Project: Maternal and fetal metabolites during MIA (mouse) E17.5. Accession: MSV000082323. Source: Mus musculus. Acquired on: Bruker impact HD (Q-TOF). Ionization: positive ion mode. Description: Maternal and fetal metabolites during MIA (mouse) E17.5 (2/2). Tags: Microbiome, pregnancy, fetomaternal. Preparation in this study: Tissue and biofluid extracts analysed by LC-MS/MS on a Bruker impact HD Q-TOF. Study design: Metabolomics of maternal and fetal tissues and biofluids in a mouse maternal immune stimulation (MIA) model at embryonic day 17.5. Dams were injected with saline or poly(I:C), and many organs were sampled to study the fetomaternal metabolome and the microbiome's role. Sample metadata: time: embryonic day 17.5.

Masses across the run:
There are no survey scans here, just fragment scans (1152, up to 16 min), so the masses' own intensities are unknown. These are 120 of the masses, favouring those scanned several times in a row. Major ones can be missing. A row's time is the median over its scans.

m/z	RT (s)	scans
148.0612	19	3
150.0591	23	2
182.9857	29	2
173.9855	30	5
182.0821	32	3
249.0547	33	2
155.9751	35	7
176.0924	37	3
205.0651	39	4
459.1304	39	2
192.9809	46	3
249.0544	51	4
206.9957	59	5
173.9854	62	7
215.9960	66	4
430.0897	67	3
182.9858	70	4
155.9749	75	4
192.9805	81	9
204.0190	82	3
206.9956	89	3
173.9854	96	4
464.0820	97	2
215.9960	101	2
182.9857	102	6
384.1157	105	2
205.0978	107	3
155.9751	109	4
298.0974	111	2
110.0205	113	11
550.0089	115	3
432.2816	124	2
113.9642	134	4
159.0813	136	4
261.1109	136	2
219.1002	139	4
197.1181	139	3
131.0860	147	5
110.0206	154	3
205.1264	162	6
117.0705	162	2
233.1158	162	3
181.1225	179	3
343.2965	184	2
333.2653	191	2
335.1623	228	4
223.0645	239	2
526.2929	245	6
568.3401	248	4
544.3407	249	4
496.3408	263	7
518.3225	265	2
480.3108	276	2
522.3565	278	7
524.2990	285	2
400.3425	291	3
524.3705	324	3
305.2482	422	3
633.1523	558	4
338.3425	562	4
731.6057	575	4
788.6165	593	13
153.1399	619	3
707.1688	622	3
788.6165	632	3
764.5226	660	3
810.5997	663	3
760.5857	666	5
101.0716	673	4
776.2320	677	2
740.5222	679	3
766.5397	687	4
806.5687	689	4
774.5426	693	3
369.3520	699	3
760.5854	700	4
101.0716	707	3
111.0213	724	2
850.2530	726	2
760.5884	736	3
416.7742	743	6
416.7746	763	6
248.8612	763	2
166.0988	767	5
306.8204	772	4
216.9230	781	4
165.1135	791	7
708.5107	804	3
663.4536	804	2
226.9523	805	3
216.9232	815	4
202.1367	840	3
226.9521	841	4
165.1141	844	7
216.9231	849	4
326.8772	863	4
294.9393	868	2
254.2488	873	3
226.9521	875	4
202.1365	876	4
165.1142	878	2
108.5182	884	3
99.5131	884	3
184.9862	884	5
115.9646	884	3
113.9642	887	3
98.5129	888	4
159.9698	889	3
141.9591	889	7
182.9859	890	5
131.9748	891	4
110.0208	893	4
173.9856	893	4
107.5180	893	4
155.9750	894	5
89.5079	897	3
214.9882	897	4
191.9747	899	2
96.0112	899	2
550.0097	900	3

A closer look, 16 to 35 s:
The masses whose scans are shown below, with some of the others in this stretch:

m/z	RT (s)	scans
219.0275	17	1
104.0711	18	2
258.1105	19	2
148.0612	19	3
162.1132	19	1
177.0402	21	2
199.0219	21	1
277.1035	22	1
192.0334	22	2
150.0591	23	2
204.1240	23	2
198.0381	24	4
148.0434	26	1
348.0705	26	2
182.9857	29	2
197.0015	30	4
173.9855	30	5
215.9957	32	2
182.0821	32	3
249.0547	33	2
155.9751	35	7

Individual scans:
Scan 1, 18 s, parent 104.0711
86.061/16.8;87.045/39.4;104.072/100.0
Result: The ion is C4H10NO2+. Confidence 0.91.
Possible structures (probability): gamma-Butyrolactone, O=C1CCCO1 as [M+NH4]+, p=0.14; gamma-Aminobutyric acid, NCCCC(=O)O as [M+H]+, p=0.10; HBA, CC(O)CC(N)=O as [M+H]+, p=0.08; not listed, p=0.68
Annotated peaks: 104.072 C4H10NO2+ (precursor); 87.045 C4H7O2+ (NH3 lost); 86.061 C4H8NO+ (H2O lost)

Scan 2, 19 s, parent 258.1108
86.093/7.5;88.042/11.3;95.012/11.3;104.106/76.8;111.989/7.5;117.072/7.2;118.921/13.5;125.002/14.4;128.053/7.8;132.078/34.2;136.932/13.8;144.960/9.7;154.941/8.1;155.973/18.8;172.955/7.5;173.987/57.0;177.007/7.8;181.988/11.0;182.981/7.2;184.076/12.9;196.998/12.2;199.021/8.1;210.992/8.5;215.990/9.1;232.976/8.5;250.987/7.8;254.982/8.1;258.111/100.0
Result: Best ion formula, uncertain: C8H21NO6P+.

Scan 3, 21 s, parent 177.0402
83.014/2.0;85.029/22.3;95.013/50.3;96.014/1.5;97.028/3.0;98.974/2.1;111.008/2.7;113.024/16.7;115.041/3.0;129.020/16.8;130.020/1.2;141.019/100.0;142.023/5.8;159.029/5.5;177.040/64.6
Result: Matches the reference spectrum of Ascorbic acid. Formula C6H8O6, ion [M+H]+, structure O=C1OC(C(O)CO)C(O)=C1O. Compound class: Dihydrofurans.
Annotated peaks: 177.040 C6H9O6+ (precursor); 141.019 C6H5O4+ (2 H2O lost); 113.024 C5H5O3+ (CH2O2 + H2O lost); 111.008 C5H3O3+; 97.028 C5H5O2+ (CH4O4 lost); 95.013 C5H3O2+; 85.029 C4H5O2+ (C2H4O4 lost)

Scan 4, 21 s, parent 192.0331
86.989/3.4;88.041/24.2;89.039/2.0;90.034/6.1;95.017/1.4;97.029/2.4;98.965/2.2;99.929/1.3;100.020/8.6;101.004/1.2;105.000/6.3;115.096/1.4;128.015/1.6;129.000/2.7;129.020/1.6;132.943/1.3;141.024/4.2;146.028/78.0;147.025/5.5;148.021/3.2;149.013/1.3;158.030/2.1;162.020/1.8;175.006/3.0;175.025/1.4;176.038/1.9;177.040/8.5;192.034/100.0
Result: Ion C6H10NO4S+, likely [M+H]+ of C6H9NO4S; structure open. Confidence 0.95. Likely class: Carboxylic acids and derivatives.
Possible structures for C6H9NO4S [M+H]+ (probability): 2-methyl-1,3-thiazolidine-2,4-dicarboxylic acid, CC1(C(=O)O)NC(C(=O)O)CS1, p=0.50; 2-(carboxymethyl)-1,3-thiazolidine-4-carboxylic acid, O=C(O)CC1NC(C(=O)O)CS1, p=0.08; 2-methyl-1,3-thiazolidine-2,5-dicarboxylic acid, CC1(C(=O)O)NCC(C(=O)O)S1, p=0.05; thiomorpholine-3,5-dicarboxylic acid, O=C(O)C1CSCC(C(=O)O)N1, p=0.04; not listed, p=0.33
Annotated peaks: 192.034 C6H10NO4S+ (precursor); 146.028 C5H8NO2S+ (CH2O2 lost); 105.000 C3H5O2S+ (C3H5NO2 lost); 90.034 C6H4N+; 88.041 C3H6NO2+ (C3H4O2S lost); 86.989 C3H3OS+ (C3H7NO3 lost)

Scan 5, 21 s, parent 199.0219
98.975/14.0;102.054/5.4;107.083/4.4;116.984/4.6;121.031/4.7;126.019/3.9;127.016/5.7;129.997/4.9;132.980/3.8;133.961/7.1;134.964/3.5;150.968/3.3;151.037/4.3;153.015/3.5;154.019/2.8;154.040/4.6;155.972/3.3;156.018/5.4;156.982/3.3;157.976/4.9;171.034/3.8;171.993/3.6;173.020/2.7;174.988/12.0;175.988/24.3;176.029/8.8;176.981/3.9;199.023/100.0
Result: Comes out with scan 3, and the two masses fit one molecule, C6H8O6, as [M+H]+ there and [M+Na]+ here. So this ion is probably C6H8NaO6+.

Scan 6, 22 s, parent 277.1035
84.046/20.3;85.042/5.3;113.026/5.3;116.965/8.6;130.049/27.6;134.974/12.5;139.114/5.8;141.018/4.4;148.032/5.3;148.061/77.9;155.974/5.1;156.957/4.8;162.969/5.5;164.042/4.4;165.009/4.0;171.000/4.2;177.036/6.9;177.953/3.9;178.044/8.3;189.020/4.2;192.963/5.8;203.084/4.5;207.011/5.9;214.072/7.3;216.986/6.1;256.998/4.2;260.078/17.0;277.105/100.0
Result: Tentatively .gamma.-Glutamyl-L-glutamic Acid, NC(CCC(=O)NC(CCC(=O)O)C(=O)O)C(=O)O (C10H16N2O7, [M+H]+). Confidence 0.61. Likely class: Carboxylic acids and derivatives.
Possible structures for C10H16N2O7 [M+H]+ (probability): .gamma.-Glutamyl-L-glutamic Acid, NC(CCC(=O)NC(CCC(=O)O)C(=O)O)C(=O)O, p=0.61; not listed, p=0.39
Annotated peaks: 277.105 C10H17N2O7+ (precursor); 260.078 C10H14NO7+ (NH3 lost); 214.072 C9H12NO5+ (CH5NO2 lost); 148.061 C5H10NO4+ (C5H7NO3 lost); 141.018 C6H5O4+ (C4H12N2O3 lost); 130.049 C5H8NO3+ (C5H9NO4 lost); 84.046 C4H6NO+ (C6H11NO6 lost)

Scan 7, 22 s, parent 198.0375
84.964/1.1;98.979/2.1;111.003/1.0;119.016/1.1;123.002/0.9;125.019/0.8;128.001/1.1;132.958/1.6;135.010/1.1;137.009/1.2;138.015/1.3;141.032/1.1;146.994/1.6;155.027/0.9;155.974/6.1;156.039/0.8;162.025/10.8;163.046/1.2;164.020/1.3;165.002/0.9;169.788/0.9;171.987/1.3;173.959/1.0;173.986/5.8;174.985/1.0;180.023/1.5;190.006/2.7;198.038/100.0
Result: Likely inorganic or metal-containing ion. A better scan would help confirm this. Confidence 0.78.

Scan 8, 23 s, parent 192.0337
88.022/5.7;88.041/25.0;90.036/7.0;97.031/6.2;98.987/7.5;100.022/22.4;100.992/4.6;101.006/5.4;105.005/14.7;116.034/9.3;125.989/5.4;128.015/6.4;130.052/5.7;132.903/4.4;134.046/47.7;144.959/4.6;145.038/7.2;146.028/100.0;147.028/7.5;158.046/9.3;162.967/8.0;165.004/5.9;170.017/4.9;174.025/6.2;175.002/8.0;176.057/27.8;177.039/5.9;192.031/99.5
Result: Best ion formula, uncertain: C6H10NO4S+. Confidence 0.58. Likely class: Carboxylic acids and derivatives.
Annotated peaks: 192.031 C6H10NO4S+ (precursor); 158.046 C6H8NO4+ (H2S lost); 146.028 C5H8NO2S+ (CH2O2 lost); 134.046 C4H8NO4+ (C2H2S lost); 128.015 C5H6NOS+ (CH2O2 + H2O lost); 116.034 C4H6NO3+ (C2H4OS lost); 101.006 C4H5OS+ (C2H5NO3 lost); 100.022 C4H6NS+ (C2H4O4 lost); 88.041 C3H6NO2+ (C3H4O2S lost); 88.022 C3H6NS+ (C3H4O4 lost)

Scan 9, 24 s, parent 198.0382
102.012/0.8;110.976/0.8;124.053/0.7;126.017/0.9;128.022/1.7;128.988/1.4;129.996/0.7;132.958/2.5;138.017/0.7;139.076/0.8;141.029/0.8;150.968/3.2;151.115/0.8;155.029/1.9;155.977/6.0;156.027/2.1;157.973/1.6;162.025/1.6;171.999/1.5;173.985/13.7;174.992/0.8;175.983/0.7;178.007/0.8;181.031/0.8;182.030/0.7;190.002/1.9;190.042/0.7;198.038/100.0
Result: Likely inorganic or metal-containing ion. A better scan would help confirm this. Confidence 0.78.

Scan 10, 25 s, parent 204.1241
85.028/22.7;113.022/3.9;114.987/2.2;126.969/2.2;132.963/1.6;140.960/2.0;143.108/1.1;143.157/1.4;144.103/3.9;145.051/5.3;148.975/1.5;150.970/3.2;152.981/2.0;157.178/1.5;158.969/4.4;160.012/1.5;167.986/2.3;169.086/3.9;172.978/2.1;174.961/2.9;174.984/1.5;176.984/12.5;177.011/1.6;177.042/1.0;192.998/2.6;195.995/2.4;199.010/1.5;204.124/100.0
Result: Tentatively Acetylcarnitine, CC(=O)OC(CC(=O)O)C[N+](C)(C)C (C9H18NO4, [M]+). Confidence 0.57.
Possible structures for C9H18NO4 [M]+ (probability): Acetylcarnitine, CC(=O)OC(CC(=O)O)C[N+](C)(C)C, p=0.57; not listed, p=0.43
Annotated peaks: 204.124 C9H18NO4+ (precursor); 169.086 C9H13O3+ (H2O + NH3 lost); 145.051 C6H9O4+ (C3H9N lost); 144.103 C7H14NO2+ (C2H4O2 lost); 85.028 C4H5O2+ (C5H13NO2 lost)

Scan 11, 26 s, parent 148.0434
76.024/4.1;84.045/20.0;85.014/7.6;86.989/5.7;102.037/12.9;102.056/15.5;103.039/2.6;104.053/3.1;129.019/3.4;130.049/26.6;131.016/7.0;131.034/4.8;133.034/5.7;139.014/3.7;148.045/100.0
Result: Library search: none. No confident formula. Losses from the precursor: NH3 to 131.016, CO2 to 104.053, CH2O2 to 102.037.

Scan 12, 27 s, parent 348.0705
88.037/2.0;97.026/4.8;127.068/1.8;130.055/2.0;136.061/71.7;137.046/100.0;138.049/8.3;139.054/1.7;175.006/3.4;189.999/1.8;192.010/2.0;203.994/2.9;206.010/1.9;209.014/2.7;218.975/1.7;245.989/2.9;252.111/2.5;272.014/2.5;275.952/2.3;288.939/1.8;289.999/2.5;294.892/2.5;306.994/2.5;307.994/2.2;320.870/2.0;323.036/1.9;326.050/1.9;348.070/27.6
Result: [M+H]+ of C10H14N5O7P, probably adenosine 5'-monophosphate, Nc1ncnc2c1ncn2C1OC(COP(=O)(O)O)C(O)C1O. Confidence 0.75.
Possible structures for C10H14N5O7P [M+H]+ (probability): adenosine 5'-monophosphate, Nc1ncnc2c1ncn2C1OC(COP(=O)(O)O)C(O)C1O, p=0.75; 3'-AMP, Nc1ncnc2c1ncn2C1OC(CO)C(OP(=O)(O)O)C1O, p=0.03; not listed, p=0.22

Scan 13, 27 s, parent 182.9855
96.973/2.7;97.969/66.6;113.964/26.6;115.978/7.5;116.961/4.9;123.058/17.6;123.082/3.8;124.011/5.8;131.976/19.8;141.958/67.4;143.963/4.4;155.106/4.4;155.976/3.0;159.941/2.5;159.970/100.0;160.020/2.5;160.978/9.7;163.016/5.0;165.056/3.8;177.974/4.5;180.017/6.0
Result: Likely inorganic or metal-containing ion. Confidence 0.80.

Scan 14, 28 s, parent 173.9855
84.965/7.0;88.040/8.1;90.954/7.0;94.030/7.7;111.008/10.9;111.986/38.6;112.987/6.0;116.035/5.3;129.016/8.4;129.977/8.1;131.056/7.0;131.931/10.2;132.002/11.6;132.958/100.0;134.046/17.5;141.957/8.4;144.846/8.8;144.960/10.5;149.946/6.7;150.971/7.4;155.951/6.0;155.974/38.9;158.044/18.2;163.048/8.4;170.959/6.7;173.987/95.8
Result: Best ion formula, uncertain: C5H4NO4S+. Confidence 0.83.
Annotated peaks: 173.987 C5H4NO4S+ (precursor); 132.958 C3HO4S+ (C2H3N lost); 111.986 C4H2NOS+ (CH2O3 lost); 111.008 C5H3O3+ (HNOS lost); 94.030 C5H4NO+ (SO3 lost)

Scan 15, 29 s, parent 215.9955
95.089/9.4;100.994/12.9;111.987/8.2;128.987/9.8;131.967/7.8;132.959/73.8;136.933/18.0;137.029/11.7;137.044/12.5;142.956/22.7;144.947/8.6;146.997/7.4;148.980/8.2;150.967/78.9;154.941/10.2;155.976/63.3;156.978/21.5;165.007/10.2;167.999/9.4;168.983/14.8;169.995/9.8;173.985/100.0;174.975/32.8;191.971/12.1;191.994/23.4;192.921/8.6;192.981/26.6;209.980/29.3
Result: Likely inorganic or metal-containing ion. Confidence 0.80.

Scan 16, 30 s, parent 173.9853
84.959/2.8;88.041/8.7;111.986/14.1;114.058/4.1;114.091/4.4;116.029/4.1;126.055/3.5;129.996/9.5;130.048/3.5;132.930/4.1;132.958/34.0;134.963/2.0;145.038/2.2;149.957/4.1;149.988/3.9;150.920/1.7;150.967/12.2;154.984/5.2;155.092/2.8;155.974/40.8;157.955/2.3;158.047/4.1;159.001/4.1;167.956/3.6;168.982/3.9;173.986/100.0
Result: Likely inorganic or metal-containing ion. Confidence 0.80.

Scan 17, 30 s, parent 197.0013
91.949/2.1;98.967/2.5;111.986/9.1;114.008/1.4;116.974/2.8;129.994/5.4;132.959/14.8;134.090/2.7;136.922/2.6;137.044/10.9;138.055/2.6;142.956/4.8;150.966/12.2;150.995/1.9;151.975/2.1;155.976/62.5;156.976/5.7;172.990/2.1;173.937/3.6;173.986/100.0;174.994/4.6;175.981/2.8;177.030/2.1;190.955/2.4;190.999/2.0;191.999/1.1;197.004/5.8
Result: Likely inorganic or metal-containing ion. Confidence 0.80.

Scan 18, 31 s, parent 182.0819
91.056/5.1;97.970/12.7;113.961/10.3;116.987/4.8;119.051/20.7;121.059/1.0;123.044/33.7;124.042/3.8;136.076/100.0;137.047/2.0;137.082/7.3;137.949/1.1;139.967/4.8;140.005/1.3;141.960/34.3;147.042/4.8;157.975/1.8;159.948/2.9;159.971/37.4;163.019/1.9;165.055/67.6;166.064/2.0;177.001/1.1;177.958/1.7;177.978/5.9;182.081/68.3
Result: [M+H]+ of C9H11NO3, probably Tyrosine, NC(Cc1ccc(O)cc1)C(=O)O. Confidence 0.87. Likely class: Carboxylic acids and derivatives. A better scan would help confirm this.
Possible structures for C9H11NO3 [M+H]+ (probability): Tyrosine, NC(Cc1ccc(O)cc1)C(=O)O, p=0.87; not listed, p=0.13
Annotated peaks: 182.081 C9H12NO3+ (precursor); 165.055 C9H9O3+ (NH3 lost); 136.076 C8H10NO+ tyrosine immonium; 123.044 C7H7O2+ (C2H5NO lost)

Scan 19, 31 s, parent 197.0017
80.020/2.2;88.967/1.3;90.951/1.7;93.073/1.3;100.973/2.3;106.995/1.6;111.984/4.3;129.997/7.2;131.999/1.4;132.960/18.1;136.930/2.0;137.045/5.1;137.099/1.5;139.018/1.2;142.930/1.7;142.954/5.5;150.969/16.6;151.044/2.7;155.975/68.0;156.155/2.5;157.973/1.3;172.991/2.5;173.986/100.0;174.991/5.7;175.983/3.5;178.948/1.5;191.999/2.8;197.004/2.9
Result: Likely inorganic or metal-containing ion. Confidence 0.80.

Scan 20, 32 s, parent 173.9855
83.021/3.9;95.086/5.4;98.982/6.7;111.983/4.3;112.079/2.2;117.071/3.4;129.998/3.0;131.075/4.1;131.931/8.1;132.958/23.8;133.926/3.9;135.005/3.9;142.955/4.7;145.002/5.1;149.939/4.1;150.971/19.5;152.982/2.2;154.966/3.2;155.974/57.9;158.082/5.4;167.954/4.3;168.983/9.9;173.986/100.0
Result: Likely inorganic or metal-containing ion. Confidence 0.80.

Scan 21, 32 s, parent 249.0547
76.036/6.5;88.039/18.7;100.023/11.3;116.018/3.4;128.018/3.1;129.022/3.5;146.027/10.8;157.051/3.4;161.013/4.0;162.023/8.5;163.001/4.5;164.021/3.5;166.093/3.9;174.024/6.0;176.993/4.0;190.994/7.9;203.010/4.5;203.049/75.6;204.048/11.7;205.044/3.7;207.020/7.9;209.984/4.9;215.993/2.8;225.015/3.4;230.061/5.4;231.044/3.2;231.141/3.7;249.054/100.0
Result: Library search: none. Ranked ion formulas (unconfirmed): C8H13N2O5S+ 0.31. Losses from the precursor: CH2O2 to 203.049.

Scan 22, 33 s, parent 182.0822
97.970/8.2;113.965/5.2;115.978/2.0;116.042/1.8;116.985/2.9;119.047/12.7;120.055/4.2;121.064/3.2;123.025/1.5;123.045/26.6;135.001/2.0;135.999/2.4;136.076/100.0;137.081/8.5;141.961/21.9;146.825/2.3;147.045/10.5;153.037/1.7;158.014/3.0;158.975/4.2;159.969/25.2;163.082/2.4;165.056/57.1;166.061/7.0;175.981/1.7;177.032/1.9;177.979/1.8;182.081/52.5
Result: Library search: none. Ranked ion formulas (unconfirmed): C9H12NO3+ 0.88. Top candidate: [M+H]+ of C9H11NO3. Assuming C9H12NO3+: fragment formulas: 165.056 C9H9O3+, 147.045 C9H7O2+, 136.076 C8H10NO+. Losses from the precursor: NH3 to 165.056, H2O + NH3 to 147.045, CH2O2 to 136.076.

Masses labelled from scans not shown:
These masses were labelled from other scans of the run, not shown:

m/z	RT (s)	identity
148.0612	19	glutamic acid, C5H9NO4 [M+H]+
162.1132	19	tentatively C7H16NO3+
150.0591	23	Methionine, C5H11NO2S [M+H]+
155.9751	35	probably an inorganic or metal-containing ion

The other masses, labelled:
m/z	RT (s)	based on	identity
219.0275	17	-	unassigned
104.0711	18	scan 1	C4H10NO2+
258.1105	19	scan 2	tentatively C8H21NO6P+
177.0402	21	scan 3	putatively Ascorbic acid, C6H8O6 [M+H]+
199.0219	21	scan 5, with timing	probably [M+Na]+ of the molecule that gives 177.0402 (putatively Ascorbic acid)
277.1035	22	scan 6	tentatively .gamma.-Glutamyl-L-glutamic Acid, C10H16N2O7 [M+H]+
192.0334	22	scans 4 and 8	probably C6H9NO4S [M+H]+
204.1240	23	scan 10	tentatively Acetylcarnitine, C9H18NO4 [M]+
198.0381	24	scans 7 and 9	probably an inorganic or metal-containing ion
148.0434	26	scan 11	unassigned
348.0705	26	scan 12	likely adenosine 5'-monophosphate, C10H14N5O7P [M+H]+
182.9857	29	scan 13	probably an inorganic or metal-containing ion
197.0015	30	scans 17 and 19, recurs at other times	probably an inorganic or metal-containing ion (perhaps background, or a peak's tail)
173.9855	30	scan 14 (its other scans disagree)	tentatively C5H4NO4S+
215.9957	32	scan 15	probably an inorganic or metal-containing ion
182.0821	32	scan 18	likely Tyrosine, C9H11NO3 [M+H]+
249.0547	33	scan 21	unassigned

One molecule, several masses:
- At 21 s, 2 masses probably come from one molecule, putatively Ascorbic acid (C6H8O6): 177.0402 [M+H]+ and 199.0219 [M+Na]+.